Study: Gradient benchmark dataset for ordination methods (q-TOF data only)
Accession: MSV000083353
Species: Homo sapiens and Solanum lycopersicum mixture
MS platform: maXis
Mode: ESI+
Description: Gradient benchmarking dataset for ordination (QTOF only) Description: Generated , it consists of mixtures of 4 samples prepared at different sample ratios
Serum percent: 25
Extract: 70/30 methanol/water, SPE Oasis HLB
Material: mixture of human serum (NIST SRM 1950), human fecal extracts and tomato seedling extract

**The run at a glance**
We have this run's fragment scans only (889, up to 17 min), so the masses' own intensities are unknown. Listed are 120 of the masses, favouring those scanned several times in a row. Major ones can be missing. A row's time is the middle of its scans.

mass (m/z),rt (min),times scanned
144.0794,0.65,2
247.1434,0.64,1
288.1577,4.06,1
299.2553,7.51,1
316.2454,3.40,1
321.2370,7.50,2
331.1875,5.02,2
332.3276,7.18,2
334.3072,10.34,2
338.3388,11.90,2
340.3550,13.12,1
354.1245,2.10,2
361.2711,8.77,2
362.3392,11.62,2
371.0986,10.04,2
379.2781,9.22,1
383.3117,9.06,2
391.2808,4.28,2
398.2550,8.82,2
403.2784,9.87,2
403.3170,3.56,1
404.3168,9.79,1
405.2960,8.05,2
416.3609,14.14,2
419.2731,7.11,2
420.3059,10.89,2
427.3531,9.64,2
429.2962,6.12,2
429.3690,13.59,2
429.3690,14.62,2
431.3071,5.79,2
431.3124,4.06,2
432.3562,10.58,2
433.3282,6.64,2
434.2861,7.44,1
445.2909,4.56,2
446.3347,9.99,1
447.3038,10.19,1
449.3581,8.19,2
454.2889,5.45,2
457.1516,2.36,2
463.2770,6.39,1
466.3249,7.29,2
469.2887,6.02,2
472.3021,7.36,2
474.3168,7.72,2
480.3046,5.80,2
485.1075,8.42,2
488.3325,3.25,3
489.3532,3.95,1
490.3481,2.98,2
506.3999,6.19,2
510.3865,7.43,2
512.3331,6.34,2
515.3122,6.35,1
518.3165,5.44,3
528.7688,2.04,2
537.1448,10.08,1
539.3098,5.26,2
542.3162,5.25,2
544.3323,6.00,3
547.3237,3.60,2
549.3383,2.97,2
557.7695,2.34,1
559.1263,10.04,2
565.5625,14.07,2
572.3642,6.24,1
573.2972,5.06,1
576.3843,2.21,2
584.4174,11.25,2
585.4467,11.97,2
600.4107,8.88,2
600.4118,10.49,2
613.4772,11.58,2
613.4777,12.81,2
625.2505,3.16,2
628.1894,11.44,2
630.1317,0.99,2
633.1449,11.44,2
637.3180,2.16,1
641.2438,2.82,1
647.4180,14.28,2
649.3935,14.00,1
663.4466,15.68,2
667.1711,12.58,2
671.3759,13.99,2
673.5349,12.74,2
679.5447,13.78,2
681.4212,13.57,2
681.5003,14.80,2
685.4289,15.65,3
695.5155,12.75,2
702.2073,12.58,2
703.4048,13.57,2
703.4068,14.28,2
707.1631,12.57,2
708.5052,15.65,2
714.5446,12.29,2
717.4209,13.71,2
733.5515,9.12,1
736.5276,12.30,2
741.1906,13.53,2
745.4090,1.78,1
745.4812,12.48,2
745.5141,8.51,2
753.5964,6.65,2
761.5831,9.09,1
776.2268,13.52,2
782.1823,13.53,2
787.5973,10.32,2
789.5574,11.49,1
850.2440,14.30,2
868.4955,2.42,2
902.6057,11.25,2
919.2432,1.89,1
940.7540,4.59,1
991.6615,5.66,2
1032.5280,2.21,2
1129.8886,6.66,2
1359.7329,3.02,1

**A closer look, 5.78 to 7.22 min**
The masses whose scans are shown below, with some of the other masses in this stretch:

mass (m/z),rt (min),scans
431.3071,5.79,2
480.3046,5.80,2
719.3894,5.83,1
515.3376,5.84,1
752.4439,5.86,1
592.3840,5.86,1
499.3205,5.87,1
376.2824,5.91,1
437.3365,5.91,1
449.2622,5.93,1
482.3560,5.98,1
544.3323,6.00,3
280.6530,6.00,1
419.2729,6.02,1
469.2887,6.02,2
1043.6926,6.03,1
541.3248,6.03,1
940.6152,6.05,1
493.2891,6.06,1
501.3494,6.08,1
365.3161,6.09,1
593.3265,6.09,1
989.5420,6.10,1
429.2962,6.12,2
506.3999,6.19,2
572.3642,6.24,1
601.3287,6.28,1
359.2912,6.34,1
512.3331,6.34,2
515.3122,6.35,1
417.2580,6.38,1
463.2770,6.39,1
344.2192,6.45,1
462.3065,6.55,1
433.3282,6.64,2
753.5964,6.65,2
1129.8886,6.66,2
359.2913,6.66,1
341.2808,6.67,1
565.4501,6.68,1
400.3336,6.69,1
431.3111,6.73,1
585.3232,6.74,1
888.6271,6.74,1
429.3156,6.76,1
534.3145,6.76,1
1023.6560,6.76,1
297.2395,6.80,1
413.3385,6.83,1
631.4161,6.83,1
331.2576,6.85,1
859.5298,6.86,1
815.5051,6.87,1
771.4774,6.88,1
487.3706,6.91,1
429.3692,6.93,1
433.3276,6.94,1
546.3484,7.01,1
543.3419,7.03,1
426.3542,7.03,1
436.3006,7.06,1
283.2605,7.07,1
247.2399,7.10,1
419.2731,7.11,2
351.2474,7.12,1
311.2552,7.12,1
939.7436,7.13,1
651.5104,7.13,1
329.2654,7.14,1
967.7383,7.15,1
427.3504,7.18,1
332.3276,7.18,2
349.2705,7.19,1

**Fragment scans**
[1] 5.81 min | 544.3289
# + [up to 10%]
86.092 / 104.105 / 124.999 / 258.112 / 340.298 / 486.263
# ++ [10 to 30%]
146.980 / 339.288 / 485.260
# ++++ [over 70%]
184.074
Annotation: The ion is C26H52NNaO7P+.

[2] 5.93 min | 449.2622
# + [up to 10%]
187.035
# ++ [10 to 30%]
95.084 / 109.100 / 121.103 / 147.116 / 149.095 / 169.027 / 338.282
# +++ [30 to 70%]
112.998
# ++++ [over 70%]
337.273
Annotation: Tentatively CCCCCC=CCC=CCCCCCCCC(=O)OCC(O)COP(=O)(O)OC or a related isomer (C22H41O7P, [M+H]+). Class: Glycerophospholipids. This scan alone may not settle the call.
Assigned peaks:
- 337.273: C21H37O3+
- 187.035: C4H12O6P+
- 149.095: C10H13O+
- 147.116: C11H15+
- 109.100: C8H13+
Structure candidates for C22H41O7P [M+H]+, most likely first:
- CCCCCC=CCC=CCCCCCCCC(=O)OCC(O)COP(=O)(O)OC, p=0.40
- CCCCCC=CCC=CCCCCCCCC(=O)OC(CO)COP(=O)(O)OC (in silico), p=0.04
- other, p=0.56

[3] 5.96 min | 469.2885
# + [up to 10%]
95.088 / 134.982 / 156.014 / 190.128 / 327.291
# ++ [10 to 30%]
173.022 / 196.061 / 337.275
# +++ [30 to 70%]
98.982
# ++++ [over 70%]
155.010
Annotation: Tentatively the lipid LPG O-16:1 (C22H45O8P, [M+H]+). This scan alone may not settle the call.
Assigned peaks:
- 155.010: C3H8O5P+

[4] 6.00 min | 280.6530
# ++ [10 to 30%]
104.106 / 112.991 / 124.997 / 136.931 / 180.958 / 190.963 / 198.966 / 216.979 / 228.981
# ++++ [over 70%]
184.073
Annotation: Likely inorganic or metal-containing ion. This scan alone may not settle the call.

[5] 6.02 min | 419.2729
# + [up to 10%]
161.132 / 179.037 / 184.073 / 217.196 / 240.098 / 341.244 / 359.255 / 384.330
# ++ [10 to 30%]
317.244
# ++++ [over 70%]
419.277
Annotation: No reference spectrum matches. No confident formula. Precursor loses C2H4O2 to 359.255. Small ions: 161.132 C12H17+.

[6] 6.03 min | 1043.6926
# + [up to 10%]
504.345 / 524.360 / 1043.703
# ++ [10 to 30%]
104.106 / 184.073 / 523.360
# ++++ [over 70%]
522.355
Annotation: The ion is C52H105N2O14P2+. Much of the strong signal is not assigned to this ion.

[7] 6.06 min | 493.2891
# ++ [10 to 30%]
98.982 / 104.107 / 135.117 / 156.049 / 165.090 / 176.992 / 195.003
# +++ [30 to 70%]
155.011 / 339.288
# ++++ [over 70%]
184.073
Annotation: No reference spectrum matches. No confident formula. Small ions: 135.117 C10H15+, 104.107 C5H14NO+. Commonly read as 104.107 (choline), though other structures fit.

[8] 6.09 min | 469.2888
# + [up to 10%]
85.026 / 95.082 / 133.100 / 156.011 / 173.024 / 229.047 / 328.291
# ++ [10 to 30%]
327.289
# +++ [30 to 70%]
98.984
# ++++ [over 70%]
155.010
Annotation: Ion C22H46O8P+, likely [M+H]+ of C22H45O8P; structure open. Class: Glycerophospholipids.
Assigned peaks:
- 327.289: C20H39O3+
- 229.047: C6H14O7P+
- 155.010: C3H8O5P+
- 98.984: H4O4P+

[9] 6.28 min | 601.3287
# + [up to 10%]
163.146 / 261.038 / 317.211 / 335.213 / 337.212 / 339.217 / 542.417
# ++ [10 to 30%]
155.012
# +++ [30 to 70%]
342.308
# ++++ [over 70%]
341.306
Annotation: The ion is C27H54O12P+. This scan alone may not settle the call.

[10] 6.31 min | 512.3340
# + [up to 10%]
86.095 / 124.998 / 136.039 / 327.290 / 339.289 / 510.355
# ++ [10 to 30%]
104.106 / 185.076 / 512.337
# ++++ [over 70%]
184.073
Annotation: Tentatively the lipid LPC 16:0;O (C24H50NO8P, [M+H]+).
Assigned peaks:
- 512.337: C24H51NO8P+ (precursor)
- 327.290: C20H39O3+
- 184.073: C5H15NO4P+
- 104.106: C5H14NO+

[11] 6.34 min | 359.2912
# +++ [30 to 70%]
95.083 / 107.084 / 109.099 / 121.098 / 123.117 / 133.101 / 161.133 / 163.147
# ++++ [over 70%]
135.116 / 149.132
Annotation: [M+H-H2O]+ of C24H40O3; probably Lithocholic acid, CC(CCC(=O)O)C1CCC2C3CCC4CC(O)CCC4(C)C3CCC12C or a near isomer.

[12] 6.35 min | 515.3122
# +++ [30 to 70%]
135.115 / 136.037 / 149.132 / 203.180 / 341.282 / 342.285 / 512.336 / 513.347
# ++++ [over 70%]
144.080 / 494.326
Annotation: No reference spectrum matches. No confident formula. Small ions: 149.132 C11H17+, 144.080 C10H10N+.

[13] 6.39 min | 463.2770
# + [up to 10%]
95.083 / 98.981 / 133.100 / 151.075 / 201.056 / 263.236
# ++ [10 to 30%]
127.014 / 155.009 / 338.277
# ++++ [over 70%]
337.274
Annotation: Tentatively CCCCCC=CCC=CCCCCCCCC(=O)OCC(O)COP(=O)(O)OCC or a related isomer (C23H43O7P, [M+H]+). Class: Glycerophospholipids.
Assigned peaks:
- 337.274: C21H37O3+
- 263.236: C18H31O+
- 155.009: C3H8O5P+
- 151.075: C9H11O2+
- 133.100: C10H13+
- 127.014: C2H8O4P+
Structure candidates for C23H43O7P [M+H]+, most likely first:
- CCCCCC=CCC=CCCCCCCCC(=O)OCC(O)COP(=O)(O)OCC, p=0.23
- CCCCCC=CCC=CCCCCCCCC(=O)OC(CO)COP(=O)(O)OCC (in silico), p=0.05
- other, p=0.72

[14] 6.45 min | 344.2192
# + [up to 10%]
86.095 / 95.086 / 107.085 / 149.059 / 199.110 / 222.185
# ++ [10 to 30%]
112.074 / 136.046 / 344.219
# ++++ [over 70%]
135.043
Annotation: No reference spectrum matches. Ranked ion formulas (unconfirmed): C21H30NO3+ 0.75. The first would be C21H29NO3 as [M+H]+. Under C21H30NO3+: fragments: 222.185 C14H24NO+, 149.059 C9H9O2+, 135.043 C8H7O2+, 112.074 C6H10NO+, 107.085 C8H11+.

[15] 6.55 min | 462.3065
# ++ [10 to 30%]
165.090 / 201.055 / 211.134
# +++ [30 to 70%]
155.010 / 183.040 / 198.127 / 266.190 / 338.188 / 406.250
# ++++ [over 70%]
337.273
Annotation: Ion C29H40N3O2+, likely [M+H]+ of C29H39N3O2; structure open.
Assigned peaks:
- 337.273: C19H35N3O2+•
- 266.190: C19H24N+
- 211.134: C15H17N+•
- 198.127: C14H16N+
- 165.090: C10H13O2+
Structure candidates for C29H39N3O2 [M+H]+, most likely first:
- echinulin, C=CC(C)(C)c1[nH]c2c(CC=C(C)C)cc(CC=C(C)C)cc2c1CC1N=C(O)C(C)N=C1O, p=0.10
- C=CC(C)(C)c1[nH]c2cc(CC=C(C)C)c(CC=C(C)C)cc2c1CC1NC(=O)C(C)NC1=O, p=0.03
- variecolorin L, C=CC(C)(C)c1[nH]c2ccc(CC=C(C)C)c(CC=C(C)C)c2c1CC1NC(=O)C(C)NC1=O, p=0.03
- other, p=0.84

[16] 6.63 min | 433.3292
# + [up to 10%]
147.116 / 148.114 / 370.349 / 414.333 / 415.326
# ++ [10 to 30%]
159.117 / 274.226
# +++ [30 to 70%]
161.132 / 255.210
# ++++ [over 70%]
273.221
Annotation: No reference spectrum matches. Ranked ion formulas (unconfirmed): C27H45O4+ 0.28. Small ions: 161.132 C12H17+, 147.116 C11H15+.

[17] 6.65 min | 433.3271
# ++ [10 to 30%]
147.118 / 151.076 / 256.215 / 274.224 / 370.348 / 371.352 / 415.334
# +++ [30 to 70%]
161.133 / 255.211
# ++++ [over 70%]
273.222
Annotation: The ion is C27H45O4+. This scan alone may not settle the call.

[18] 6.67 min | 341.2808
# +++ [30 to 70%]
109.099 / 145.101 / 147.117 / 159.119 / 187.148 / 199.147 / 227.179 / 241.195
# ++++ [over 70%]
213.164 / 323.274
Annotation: The ion is C24H37O+. Class: Steroids and steroid derivatives.
Assigned peaks:
- 323.274: C24H35+ (H2O lost)
- 241.195: C18H25+
- 227.179: C17H23+
- 213.164: C16H21+
- 199.147: C15H19+
- 187.148: C14H19+
- 147.117: C11H15+
- 145.101: C11H13+

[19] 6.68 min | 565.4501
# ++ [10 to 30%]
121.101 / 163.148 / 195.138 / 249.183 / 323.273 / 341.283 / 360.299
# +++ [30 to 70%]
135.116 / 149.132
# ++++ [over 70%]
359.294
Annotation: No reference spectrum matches. No confident formula. Small ions: 149.132 C11H17+, 135.116 C10H15+, 121.101 C9H13+.

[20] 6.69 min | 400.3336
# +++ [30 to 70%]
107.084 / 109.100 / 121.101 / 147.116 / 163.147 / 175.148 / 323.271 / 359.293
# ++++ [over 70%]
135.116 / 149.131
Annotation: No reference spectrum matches. No confident formula. Small ions: 163.147 C12H19+, 149.131 C11H17+, 147.116 C11H15+, 135.116 C10H15+, 121.101 C9H13+.

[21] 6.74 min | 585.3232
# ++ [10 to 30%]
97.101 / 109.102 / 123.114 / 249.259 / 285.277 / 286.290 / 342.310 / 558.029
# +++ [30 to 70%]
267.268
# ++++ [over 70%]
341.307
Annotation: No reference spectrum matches. No confident formula. Small ions: 97.101 C7H13+.

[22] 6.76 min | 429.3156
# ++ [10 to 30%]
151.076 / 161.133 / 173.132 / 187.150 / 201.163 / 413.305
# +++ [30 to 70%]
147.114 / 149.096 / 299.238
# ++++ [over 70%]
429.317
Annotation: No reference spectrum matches. No confident formula. Small ions: 173.132 C13H17+, 149.096 C10H13O+.

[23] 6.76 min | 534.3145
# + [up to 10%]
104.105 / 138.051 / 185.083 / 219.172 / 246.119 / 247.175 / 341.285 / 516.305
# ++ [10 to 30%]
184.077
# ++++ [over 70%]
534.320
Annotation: The ion is C26H49NO8P+. This scan alone may not settle the call.

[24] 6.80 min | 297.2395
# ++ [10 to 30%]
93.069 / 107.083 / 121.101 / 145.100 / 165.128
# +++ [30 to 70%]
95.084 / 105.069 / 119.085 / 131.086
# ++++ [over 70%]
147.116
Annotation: Ion C18H33O3+, likely [M+H]+ of C18H32O3; structure open.
Assigned peaks:
- 147.116: C11H15+
- 131.086: C10H11+
- 121.101: C9H13+
- 119.085: C9H11+
- 105.069: C8H9+
- 93.069: C7H9+

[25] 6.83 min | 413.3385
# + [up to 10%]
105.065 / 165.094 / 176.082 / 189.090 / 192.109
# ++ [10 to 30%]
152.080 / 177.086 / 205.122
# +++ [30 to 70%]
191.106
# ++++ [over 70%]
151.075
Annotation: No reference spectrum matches. Ranked ion formulas (unconfirmed): C28H45O2+ 0.58. Under C28H45O2+: fragment formulas: 205.122 C13H17O2+, 191.106 C12H15O2+, 189.090 C12H13O2+, 151.075 C9H11O2+.

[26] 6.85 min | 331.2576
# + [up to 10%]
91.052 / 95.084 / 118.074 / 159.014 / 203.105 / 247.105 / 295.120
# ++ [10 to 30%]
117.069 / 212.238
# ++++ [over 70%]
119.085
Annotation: Ion C20H36NaO2+, likely [M+Na]+ of C20H36O2; structure open.
Assigned peaks:
- 119.085: C9H11+
- 117.069: C9H9+

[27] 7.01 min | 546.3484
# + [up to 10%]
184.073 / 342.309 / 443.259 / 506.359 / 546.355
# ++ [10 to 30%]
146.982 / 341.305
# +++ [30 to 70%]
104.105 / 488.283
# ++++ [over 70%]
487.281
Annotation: The ion is C26H54NNaO7P+. This scan alone may not settle the call.

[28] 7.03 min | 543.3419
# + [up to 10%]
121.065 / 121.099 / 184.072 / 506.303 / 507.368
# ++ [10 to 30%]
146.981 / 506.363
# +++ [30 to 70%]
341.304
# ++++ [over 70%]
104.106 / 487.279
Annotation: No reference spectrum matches. No confident formula. Small ions: 121.065 C8H9O+, 104.106 C5H14NO+. Commonly read as 104.106 (choline), though other structures fit.

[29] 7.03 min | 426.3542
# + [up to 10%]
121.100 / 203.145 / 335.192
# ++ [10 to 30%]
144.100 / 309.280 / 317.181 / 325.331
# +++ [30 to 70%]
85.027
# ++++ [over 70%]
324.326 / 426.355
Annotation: Best ion formula, uncertain: C25H48NO4+. Class: Fatty Acyls.
Assigned peaks:
- 426.355: C25H48NO4+ (precursor)
- 324.326: C21H42NO+
- 121.100: C9H13+
- 85.027: C4H5O2+

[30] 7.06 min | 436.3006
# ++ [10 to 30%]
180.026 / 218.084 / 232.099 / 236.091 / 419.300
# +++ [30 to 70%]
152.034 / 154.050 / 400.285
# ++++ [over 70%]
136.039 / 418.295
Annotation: Ion C25H42NO5+, likely [M+H]+ of C25H41NO5; structure open. Class: Benzene and substituted derivatives.
Assigned peaks:
- 418.295: C25H40NO4+ (H2O lost)
- 400.285: C25H38NO3+ (2 H2O lost)
- 236.091: C12H14NO4+
- 154.050: C7H8NO3+
- 152.034: C7H6NO3+
- 136.039: C7H6NO2+
Structure candidates for C25H41NO5 [M+H]+, most likely first:
- CCCCCCC(O)CCCCCCCCCCC(=O)Nc1ccc(O)c(C(=O)O)c1 (in silico), p=0.21
- other, p=0.79

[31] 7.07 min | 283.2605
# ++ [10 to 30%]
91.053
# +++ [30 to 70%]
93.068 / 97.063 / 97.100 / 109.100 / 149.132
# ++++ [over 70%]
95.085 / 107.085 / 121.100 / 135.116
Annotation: The ion is C18H35O2+. Class: Fatty Acyls.
Assigned peaks:
- 149.132: C11H17+
- 135.116: C10H15+
- 121.100: C9H13+
- 109.100: C8H13+
- 107.085: C8H11+
- 97.100: C7H13+
- 95.085: C7H11+
- 91.053: C7H7+

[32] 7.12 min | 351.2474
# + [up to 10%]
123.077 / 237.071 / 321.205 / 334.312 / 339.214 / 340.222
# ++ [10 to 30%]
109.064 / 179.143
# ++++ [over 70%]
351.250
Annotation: The ion is C19H36NaO4+. This ion alone may not settle the call.
Assigned peaks:
- 351.250: C19H36NaO4+ (precursor)
- 179.143: C12H19O+
- 123.077: C6H12NaO+
- 109.064: C7H9O+

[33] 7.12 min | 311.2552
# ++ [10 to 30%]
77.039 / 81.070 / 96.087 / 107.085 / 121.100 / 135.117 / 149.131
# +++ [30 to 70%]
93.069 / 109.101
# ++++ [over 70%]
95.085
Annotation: Best ion formula, uncertain: C19H35O3+. The call may need more than this one scan.
Assigned peaks:
- 135.117: C10H15+
- 121.100: C9H13+
- 109.101: C8H13+
- 107.085: C8H11+
- 95.085: C7H11+
- 81.070: C6H9+
- 77.039: C6H5+

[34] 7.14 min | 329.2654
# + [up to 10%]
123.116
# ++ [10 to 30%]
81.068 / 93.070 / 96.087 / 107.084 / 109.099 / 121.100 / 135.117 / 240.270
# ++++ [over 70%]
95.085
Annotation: Best ion formula, uncertain: C19H37O4+. The call may need more than this one scan.
Assigned peaks:
- 135.117: C10H15+
- 123.116: C9H15+
- 121.100: C9H13+
- 95.085: C7H11+
- 93.070: C7H9+

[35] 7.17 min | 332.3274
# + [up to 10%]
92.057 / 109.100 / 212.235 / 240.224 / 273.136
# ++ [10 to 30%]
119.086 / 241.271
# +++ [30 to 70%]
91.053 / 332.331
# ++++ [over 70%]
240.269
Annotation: Best ion formula, uncertain: C23H42N+. This scan alone may not settle the call.

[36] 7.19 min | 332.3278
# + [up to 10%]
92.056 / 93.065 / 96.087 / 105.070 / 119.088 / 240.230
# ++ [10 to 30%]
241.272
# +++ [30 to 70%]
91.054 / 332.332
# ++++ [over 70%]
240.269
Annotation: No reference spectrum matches. Ranked ion formulas (unconfirmed): C23H42N+ 0.60. Under C23H42N+: assigned product ions: 240.269 C16H34N+, 91.054 C7H7+.

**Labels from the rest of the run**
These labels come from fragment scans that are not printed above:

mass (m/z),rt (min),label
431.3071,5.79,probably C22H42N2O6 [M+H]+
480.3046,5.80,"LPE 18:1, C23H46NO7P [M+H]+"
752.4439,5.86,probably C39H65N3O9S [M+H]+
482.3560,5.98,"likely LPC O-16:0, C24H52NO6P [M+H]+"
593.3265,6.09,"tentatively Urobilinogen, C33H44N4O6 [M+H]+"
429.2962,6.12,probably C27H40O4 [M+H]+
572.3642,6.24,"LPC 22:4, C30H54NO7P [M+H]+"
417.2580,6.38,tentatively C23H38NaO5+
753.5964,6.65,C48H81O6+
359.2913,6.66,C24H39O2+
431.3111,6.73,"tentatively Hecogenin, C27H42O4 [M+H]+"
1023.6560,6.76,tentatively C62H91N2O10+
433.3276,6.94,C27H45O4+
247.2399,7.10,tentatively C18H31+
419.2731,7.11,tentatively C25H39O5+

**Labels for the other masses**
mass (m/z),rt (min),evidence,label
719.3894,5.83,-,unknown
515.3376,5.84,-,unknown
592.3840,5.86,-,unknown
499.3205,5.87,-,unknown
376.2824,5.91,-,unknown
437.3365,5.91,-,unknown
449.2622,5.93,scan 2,"tentatively CCCCCC=CCC=CCCCCCCCC(=O)OCC(O)COP(=O)(O)OC or an isomer, C22H41O7P [M+H]+"
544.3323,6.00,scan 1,probably C26H52NNaO7P+
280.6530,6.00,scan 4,probably an inorganic or metal-containing ion
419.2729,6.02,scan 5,unknown
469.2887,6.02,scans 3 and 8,"tentatively LPG O-16:1, C22H45O8P [M+H]+"
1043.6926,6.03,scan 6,probably C52H105N2O14P2+ (the spectrum may be mixed)
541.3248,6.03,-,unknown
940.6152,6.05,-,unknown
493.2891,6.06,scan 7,unknown
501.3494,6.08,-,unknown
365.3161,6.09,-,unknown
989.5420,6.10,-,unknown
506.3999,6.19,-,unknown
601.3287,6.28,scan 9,probably C27H54O12P+
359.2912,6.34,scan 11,"likely Lithocholic acid or an isomer, C24H40O3 [M+H-H2O]+"
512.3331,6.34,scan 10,"tentatively LPC 16:0;O, C24H50NO8P [M+H]+"
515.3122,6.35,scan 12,unknown
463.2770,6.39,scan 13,"tentatively CCCCCC=CCC=CCCCCCCCC(=O)OCC(O)COP(=O)(O)OCC or an isomer, C23H43O7P [M+H]+"
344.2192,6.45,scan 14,unknown
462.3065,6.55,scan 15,probably C29H39N3O2 [M+H]+
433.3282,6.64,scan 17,probably C27H45O4+
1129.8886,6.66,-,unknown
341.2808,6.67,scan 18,C24H37O+
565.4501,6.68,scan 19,unknown
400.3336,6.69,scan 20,unknown
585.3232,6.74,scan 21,unknown
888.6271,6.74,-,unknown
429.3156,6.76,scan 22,unknown
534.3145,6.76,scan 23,probably C26H49NO8P+
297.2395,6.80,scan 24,probably C18H32O3 [M+H]+
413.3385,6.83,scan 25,unknown
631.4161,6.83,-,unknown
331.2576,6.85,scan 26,probably C20H36O2 [M+Na]+
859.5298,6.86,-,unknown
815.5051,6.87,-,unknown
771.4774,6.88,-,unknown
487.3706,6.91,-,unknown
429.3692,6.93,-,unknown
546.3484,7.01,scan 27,probably C26H54NNaO7P+
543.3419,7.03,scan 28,unknown
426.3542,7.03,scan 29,tentatively C25H48NO4+
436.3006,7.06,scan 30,probably C25H41NO5 [M+H]+
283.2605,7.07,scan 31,C18H35O2+
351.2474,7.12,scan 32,probably C19H36NaO4+
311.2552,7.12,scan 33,tentatively C19H35O3+
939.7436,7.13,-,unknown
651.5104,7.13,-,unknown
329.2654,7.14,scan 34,tentatively C19H37O4+
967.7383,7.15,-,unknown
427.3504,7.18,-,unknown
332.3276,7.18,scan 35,tentatively C23H42N+
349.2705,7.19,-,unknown